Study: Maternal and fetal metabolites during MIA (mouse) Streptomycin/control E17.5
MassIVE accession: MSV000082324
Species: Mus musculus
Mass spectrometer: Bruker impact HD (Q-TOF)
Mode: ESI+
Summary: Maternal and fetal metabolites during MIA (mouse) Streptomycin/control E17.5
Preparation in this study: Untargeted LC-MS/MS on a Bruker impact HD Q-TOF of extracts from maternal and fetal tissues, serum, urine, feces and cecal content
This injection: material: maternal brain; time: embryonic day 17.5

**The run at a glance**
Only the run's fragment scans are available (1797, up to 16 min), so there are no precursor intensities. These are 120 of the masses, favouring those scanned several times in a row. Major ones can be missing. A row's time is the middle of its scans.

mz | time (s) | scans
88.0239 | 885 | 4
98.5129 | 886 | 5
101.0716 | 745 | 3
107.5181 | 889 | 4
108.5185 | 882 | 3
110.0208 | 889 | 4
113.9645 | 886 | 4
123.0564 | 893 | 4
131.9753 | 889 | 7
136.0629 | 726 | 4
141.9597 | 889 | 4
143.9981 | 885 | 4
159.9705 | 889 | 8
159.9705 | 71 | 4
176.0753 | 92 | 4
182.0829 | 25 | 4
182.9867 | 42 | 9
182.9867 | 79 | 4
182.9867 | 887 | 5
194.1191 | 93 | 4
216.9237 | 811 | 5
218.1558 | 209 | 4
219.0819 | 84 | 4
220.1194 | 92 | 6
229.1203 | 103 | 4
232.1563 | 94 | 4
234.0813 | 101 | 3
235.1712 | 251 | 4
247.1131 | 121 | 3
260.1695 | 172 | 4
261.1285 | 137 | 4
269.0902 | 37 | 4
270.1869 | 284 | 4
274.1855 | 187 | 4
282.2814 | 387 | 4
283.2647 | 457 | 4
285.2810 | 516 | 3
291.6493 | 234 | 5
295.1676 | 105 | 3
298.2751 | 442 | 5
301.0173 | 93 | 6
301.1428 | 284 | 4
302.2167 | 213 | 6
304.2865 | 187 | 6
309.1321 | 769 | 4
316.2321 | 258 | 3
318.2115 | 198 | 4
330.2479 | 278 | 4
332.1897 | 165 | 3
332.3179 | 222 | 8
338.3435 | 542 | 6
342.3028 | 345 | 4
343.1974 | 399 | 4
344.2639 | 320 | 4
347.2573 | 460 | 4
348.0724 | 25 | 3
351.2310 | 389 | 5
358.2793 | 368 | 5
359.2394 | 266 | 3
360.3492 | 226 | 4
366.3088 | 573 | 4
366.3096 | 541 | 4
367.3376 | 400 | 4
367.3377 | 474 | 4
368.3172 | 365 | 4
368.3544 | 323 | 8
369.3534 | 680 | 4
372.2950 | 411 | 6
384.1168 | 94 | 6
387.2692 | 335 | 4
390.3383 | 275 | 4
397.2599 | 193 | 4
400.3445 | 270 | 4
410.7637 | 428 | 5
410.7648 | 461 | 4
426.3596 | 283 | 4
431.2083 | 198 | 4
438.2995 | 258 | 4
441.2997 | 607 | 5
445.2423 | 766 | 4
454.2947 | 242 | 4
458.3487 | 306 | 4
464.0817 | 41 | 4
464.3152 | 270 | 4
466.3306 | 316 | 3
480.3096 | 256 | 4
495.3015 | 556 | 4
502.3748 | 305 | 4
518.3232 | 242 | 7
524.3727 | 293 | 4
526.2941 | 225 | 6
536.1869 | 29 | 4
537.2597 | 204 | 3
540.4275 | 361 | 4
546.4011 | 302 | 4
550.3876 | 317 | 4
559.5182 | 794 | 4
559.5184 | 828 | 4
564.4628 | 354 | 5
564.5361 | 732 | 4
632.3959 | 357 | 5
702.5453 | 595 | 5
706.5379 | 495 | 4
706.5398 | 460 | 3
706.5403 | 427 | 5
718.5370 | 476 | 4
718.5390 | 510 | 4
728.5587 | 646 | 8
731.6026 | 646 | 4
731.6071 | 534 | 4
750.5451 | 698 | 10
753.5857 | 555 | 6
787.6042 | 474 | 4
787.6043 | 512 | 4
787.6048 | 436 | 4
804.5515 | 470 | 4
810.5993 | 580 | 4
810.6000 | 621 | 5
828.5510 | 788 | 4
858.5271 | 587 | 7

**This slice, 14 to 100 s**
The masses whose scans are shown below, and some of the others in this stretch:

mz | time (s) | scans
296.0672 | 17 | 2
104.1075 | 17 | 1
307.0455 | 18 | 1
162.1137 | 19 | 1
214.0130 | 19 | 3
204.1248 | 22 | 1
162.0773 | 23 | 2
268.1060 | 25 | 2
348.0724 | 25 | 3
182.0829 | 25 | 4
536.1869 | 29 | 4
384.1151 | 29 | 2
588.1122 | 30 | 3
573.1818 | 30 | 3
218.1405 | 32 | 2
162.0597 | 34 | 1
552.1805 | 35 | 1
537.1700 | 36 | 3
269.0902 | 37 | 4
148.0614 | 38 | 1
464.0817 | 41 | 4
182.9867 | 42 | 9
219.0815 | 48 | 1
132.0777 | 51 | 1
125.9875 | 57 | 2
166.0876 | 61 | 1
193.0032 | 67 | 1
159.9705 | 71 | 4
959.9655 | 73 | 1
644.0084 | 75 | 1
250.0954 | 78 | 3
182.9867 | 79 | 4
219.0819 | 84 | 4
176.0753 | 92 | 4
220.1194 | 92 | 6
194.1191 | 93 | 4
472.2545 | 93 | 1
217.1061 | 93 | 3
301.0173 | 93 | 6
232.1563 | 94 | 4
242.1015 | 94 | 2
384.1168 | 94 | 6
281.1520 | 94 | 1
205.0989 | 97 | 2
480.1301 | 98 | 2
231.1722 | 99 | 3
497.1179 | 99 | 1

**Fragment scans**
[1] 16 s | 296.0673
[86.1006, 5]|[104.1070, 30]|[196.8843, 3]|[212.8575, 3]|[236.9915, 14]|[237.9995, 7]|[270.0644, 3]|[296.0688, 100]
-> Tentative composition C8H20KNO6P+. Another ion of the same compound would help confirm this.

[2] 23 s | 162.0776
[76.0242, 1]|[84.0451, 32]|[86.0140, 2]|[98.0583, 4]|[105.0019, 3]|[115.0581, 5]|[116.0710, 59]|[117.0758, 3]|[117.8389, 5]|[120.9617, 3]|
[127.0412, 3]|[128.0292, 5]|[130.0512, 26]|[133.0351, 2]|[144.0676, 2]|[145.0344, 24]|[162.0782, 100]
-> Ion C6H12NO4+, likely [M+H]+ of C6H11NO4; structure open. Confidence 0.87. Class: Carboxylic acids and derivatives. This scan alone may not settle the call.
Peaks: 84.0451: C4H6NO+; 116.0710: C5H10NO2+; 130.0512: C5H8NO3+; 162.0782: C6H12NO4+ precursor
Ranked candidates for C6H11NO4 [M+H]+: Glutamic acid gamma methyl ester, COC(=O)CCC(N)C(=O)O, p=0.26; none of these, p=0.74

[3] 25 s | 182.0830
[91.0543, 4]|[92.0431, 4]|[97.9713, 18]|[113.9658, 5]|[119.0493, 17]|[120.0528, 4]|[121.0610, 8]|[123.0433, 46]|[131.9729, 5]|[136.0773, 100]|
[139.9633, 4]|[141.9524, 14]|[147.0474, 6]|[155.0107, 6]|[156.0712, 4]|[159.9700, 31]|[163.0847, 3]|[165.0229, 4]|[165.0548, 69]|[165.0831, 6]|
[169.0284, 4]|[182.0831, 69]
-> [M+H]+ of C9H11NO3, probably Tyrosine, NC(Cc1ccc(O)cc1)C(=O)O. Confidence 0.80. Class: Carboxylic acids and derivatives. This scan alone may not settle the call.
Peaks: 91.0543: C7H7+ benzyl/tropylium; 119.0493: C8H7O+; 136.0773: C8H10NO+ tyrosine immonium; 165.0548: C9H9O3+; 182.0831: C9H12NO3+ precursor
Ranked candidates for C9H11NO3 [M+H]+: Tyrosine, NC(Cc1ccc(O)cc1)C(=O)O, p=0.80; none of these, p=0.20

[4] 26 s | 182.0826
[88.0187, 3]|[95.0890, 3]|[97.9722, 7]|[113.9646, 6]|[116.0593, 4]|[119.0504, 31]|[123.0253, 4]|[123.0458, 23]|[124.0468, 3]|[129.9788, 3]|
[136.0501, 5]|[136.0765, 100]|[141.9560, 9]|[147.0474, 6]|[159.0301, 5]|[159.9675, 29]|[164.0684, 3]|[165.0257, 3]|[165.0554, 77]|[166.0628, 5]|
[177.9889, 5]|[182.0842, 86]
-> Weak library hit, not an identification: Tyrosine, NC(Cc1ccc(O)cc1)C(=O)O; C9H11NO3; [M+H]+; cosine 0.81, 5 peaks. Ranked ion formulas (unconfirmed): C9H12NO3+, score 0.91. Top candidate: [M+H]+ of C9H11NO3. Assuming C9H12NO3+: fragment formulas: 165.0554 C9H9O3+, 136.0765 C8H10NO+, 123.0458 C7H7O2+, 119.0504 C8H7O+. Mass differences fit NH3 to 165.0554, CH2O2 to 136.0765.

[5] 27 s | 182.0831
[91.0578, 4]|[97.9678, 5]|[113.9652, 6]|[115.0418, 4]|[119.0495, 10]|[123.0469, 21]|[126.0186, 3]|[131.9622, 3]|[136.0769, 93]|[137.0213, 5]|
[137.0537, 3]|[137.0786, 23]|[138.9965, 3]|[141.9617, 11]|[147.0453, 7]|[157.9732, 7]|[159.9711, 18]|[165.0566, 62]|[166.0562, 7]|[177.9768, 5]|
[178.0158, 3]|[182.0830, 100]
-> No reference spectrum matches. Formula: undetermined. Mass differences fit NH3 to 165.0566, CH2O2 to 136.0769. Low-mass fragments fit 136.0769 C8H10NO+. Possible markers: 136.0769 (tyrosine immonium).

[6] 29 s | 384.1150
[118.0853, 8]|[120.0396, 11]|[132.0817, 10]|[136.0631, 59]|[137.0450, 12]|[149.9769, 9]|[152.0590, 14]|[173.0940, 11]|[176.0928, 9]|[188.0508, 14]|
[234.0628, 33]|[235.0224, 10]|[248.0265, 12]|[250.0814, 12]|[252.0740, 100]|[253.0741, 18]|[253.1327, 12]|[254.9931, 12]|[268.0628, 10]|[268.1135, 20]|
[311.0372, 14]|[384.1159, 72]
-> Tentatively S-N6-succinyladenosine, O=C(O)CC(Nc1ncnc2c1ncn2C1OC(CO)C(O)C1O)C(=O)O (C14H17N5O8, [M+H]+). Confidence 0.55. Class: Purine nucleosides.
Peaks: 132.0817: C9H10N+; 136.0631: C5H6N5+; 137.0450: C4H9O5+; 152.0590: C7H8N2O2+•; 173.0940: C7H13N2O3+; 176.0928: C7H14NO4+; 235.0224: C6H7N2O8+; 248.0265: C5H6N5O7+; 252.0740: C9H10N5O4+; 253.0741: C13H9N4O2+; 384.1159: C14H18N5O8+ precursor
Ranked candidates for C14H17N5O8 [M+H]+: S-N6-succinyladenosine, O=C(O)CC(Nc1ncnc2c1ncn2C1OC(CO)C(O)C1O)C(=O)O, p=0.55; O=C(O)CC(O)C(=O)Nc1ncnc2c1ncn2C1OC(CO)C(O)C1O (in silico), p=0.04; none of these, p=0.41

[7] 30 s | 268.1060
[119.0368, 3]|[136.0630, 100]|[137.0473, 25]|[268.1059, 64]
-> [M+H]+ of C10H13N5O4, probably Adenosine, Nc1ncnc2c1ncn2C1OC(CO)C(O)C1O. Confidence 0.84. Class: Purine nucleosides.
Peaks: 136.0630: C5H6N5+ protonated adenine; 137.0473: C5H5N4O+; 268.1059: C10H14N5O4+ precursor
Ranked candidates for C10H13N5O4 [M+H]+: Adenosine, Nc1ncnc2c1ncn2C1OC(CO)C(O)C1O, p=0.84; none of these, p=0.16

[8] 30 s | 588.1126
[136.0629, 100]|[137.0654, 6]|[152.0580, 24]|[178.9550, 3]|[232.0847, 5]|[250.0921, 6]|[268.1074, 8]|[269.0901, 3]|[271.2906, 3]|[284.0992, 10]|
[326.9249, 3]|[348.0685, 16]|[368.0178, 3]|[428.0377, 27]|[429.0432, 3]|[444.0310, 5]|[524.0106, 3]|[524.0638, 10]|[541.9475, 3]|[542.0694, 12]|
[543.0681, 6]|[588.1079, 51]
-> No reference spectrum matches. Formula: undetermined. Mass differences fit C2H6O to 542.0694.

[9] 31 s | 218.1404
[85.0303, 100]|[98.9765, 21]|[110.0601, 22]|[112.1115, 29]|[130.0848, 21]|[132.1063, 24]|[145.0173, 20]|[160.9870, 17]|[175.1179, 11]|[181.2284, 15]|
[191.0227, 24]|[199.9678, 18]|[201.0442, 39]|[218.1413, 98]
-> Tentative composition C10H20NO4+.

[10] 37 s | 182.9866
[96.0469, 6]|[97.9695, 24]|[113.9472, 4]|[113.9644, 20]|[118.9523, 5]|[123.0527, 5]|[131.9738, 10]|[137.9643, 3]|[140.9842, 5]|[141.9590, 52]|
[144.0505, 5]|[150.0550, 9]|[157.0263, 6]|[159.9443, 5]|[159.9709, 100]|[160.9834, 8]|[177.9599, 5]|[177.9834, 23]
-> Likely inorganic or metal-containing ion. Confidence 0.80.

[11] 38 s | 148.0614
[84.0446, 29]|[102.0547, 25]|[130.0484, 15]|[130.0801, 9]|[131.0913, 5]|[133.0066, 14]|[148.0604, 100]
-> Tentatively glutamic acid, NC(CCC(=O)O)C(=O)O (C5H9NO4, [M+H]+). This scan alone may not settle the call. Confidence 0.68.
Peaks: 84.0446: C4H6NO+; 102.0547: C4H8NO2+; 148.0604: C5H10NO4+ precursor
Ranked candidates for C5H9NO4 [M+H]+: glutamic acid, NC(CCC(=O)O)C(=O)O, p=0.68; none of these, p=0.32

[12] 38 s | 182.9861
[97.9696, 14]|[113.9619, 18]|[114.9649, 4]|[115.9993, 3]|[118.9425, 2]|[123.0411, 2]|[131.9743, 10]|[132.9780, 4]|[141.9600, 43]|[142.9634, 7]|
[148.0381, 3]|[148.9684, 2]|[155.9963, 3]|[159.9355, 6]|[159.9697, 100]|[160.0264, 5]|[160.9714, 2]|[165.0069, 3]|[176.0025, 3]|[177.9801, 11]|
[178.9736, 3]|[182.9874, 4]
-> Likely inorganic or metal-containing ion. Confidence 0.80.

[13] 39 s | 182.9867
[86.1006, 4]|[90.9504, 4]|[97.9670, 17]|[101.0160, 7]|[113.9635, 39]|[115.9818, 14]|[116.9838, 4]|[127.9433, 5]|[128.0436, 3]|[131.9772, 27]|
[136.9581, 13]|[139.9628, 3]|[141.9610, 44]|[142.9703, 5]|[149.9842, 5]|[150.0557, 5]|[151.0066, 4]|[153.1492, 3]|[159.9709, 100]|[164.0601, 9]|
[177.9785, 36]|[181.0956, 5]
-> Likely inorganic or metal-containing ion. Confidence 0.80.

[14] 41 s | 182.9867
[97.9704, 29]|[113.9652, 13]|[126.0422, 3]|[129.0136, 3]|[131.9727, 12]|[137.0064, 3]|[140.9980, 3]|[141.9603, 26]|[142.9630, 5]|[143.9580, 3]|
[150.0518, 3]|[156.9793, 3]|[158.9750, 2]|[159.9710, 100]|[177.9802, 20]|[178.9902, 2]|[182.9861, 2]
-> Likely inorganic or metal-containing ion. Confidence 0.80.

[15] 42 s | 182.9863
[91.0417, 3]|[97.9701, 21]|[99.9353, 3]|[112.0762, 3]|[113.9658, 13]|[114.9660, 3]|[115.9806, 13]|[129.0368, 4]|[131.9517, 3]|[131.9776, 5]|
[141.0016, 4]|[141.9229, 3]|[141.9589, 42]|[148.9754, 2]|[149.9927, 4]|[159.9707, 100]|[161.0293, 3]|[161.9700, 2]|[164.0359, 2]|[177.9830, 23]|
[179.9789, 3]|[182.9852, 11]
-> Likely inorganic or metal-containing ion. Confidence 0.80.

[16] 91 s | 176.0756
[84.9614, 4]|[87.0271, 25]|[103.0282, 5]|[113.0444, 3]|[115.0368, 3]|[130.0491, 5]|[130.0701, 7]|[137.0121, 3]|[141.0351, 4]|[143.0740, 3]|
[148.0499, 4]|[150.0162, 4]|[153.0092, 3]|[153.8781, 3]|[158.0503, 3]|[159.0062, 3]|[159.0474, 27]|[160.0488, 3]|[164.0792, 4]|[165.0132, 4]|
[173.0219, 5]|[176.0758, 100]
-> Tentative composition C7H14NO2S+. This scan alone may not settle the call.

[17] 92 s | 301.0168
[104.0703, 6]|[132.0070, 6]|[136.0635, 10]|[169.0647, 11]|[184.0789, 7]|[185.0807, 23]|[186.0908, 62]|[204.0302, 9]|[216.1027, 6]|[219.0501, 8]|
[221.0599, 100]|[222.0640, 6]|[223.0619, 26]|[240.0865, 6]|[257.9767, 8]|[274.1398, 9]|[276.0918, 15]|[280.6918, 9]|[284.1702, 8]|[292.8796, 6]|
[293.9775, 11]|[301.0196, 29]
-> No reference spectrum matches. Formula: undetermined. Mass differences fit SO3 to 221.0599.

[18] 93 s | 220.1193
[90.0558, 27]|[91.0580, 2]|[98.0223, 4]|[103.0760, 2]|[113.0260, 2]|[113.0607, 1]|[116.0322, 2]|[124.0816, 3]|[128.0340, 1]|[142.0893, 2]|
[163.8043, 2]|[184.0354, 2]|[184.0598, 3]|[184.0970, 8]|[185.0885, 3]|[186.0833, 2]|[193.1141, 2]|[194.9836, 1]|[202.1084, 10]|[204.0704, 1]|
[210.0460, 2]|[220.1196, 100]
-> [M+H]+ of C9H17NO5, probably pantothenic acid, CC(C)(CO)C(O)C(=O)NCCC(=O)O. Confidence 0.86. Class: Organooxygen compounds. This scan alone may not settle the call.
Peaks: 90.0558: C3H8NO2+; 103.0760: C5H11O2+; 113.0607: C6H9O2+; 184.0970: C9H14NO3+; 202.1084: C9H16NO4+; 220.1196: C9H18NO5+ precursor
Ranked candidates for C9H17NO5 [M+H]+: pantothenic acid, CC(C)(CO)C(O)C(=O)NCCC(=O)O, p=0.86; none of these, p=0.14

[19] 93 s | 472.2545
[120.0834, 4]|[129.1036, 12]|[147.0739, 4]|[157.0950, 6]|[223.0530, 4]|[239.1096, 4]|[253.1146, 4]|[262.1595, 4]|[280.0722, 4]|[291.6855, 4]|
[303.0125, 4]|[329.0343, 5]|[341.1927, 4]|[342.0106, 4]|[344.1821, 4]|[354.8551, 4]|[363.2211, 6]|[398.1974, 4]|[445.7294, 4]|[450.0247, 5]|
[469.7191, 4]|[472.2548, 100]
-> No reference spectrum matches. Formula: undetermined. Low-mass fragments fit 129.1036 C6H13N2O+.

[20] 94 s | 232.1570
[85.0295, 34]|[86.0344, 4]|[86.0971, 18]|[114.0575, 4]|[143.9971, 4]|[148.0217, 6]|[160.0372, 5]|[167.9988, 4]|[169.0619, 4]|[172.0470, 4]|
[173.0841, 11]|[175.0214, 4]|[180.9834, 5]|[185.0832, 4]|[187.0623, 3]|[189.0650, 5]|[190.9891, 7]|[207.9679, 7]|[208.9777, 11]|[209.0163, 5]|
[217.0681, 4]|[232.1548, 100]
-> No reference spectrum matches. Formula: undetermined. Mass differences fit C3H9N to 173.0841. Low-mass fragments fit 86.0971 C5H12N+, 85.0295 C4H5O2+. Possible markers: 86.0971 (leucine or isoleucine immonium).

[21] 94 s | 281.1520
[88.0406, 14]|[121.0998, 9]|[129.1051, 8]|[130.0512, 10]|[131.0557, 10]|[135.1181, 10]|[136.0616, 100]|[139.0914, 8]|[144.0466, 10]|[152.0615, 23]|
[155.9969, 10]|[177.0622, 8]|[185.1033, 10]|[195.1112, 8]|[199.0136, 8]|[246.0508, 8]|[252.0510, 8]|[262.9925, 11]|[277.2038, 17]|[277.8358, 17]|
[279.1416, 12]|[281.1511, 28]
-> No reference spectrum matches. Formula: undetermined. Low-mass fragments fit 135.1181 C10H15+, 130.0512 C5H8NO3+, 88.0406 C3H6NO2+.

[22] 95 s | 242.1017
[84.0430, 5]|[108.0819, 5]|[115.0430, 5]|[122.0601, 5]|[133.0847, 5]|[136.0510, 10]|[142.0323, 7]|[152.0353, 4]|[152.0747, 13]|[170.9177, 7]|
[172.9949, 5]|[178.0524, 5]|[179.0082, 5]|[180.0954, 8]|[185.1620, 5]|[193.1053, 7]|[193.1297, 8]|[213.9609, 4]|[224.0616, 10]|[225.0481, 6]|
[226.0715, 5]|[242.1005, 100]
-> Elutes with scan 18, and the two masses fit one molecule, C9H17NO5, as [M+H]+ there and [M+Na]+ here. So this ion is probably C9H17NNaO5+.

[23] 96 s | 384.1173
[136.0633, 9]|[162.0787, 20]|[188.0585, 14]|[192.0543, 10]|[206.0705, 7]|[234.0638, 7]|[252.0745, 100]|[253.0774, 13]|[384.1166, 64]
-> Neutral formula C14H17N5O8 ([M+H]+); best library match S-N6-succinyladenosine, SMILES C(CC(=O)O)(Nc1ncnc2c1ncn2C1OC(CO)C(O)C1O)C(=O)O. Compound class: Nucleosides, nucleotides, and analogues / Purine nucleosides.
Peaks: 136.0633: C5H6N5+ protonated adenine; 162.0787: C7H8N5+; 188.0585: C8H6N5O+; 234.0638: C9H8N5O3+; 252.0745: C9H10N5O4+; 384.1166: C14H18N5O8+ precursor

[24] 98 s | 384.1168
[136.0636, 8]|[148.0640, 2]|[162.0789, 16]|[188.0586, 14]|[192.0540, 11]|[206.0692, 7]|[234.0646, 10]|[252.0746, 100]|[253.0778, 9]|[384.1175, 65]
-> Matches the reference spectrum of S-N6-succinyladenosine. Formula C14H17N5O8, ion [M+H]+, structure O=C(O)CC(Nc1ncnc2c1ncn2C1OC(CO)C(O)C1O)C(=O)O. Class: Nucleosides, nucleotides, and analogues / Purine nucleosides.
Peaks: 162.0789: C7H8N5+; 188.0586: C8H6N5O+; 192.0540: C9H8N2O3+•; 206.0692: C8H8N5O2+; 252.0746: C9H10N5O4+; 384.1175: C14H18N5O8+ precursor

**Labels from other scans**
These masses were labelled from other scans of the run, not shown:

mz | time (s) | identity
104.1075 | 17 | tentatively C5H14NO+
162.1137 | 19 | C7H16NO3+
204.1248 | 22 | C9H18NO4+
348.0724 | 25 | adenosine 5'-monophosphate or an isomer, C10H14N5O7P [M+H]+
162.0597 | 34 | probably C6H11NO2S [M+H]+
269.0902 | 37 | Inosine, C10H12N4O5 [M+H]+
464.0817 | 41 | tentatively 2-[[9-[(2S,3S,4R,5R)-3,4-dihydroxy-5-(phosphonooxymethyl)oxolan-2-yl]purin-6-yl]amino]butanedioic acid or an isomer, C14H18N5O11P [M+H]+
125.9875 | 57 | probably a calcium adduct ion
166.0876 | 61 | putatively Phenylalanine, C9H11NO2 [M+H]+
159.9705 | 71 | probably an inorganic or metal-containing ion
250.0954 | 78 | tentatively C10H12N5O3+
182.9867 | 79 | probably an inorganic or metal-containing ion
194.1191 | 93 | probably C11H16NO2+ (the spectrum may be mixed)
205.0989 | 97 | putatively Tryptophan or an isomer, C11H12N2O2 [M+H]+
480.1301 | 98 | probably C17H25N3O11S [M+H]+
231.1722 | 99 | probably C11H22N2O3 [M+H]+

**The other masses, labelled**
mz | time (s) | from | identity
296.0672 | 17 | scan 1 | tentatively C8H20KNO6P+
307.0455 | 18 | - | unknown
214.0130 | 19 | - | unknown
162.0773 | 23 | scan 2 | probably C6H11NO4 [M+H]+
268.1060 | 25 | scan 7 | likely Adenosine, C10H13N5O4 [M+H]+
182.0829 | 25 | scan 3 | likely Tyrosine, C9H11NO3 [M+H]+
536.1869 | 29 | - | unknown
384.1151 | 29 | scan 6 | tentatively S-N6-succinyladenosine, C14H17N5O8 [M+H]+
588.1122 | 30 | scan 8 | unknown
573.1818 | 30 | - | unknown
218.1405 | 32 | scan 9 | tentatively C10H20NO4+
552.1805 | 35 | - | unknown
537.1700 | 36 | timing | probably [2M+H]+ of the molecule that gives 269.0902 (Inosine)
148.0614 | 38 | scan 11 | tentatively glutamic acid, C5H9NO4 [M+H]+
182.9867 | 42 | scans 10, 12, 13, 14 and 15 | probably an inorganic or metal-containing ion
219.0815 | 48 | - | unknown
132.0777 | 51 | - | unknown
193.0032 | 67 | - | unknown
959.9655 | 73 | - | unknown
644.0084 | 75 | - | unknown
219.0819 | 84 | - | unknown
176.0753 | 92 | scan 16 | tentatively C7H14NO2S+
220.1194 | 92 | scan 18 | likely pantothenic acid, C9H17NO5 [M+H]+
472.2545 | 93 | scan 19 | unknown
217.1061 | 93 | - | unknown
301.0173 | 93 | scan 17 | unknown
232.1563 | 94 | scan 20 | unknown
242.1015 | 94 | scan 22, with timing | probably [M+Na]+ of the molecule that gives 220.1194 (likely pantothenic acid)
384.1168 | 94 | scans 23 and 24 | putatively S-N6-succinyladenosine, C14H17N5O8 [M+H]+
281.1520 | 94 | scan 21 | unknown
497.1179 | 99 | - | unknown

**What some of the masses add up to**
- At 37 s, 2 masses probably come from one molecule, Inosine (C10H12N4O5): 269.0902 [M+H]+ and 537.1700 [2M+H]+.
- At 92 s, 2 masses probably come from one molecule, likely pantothenic acid (C9H17NO5): 220.1194 [M+H]+ and 242.1015 [M+Na]+.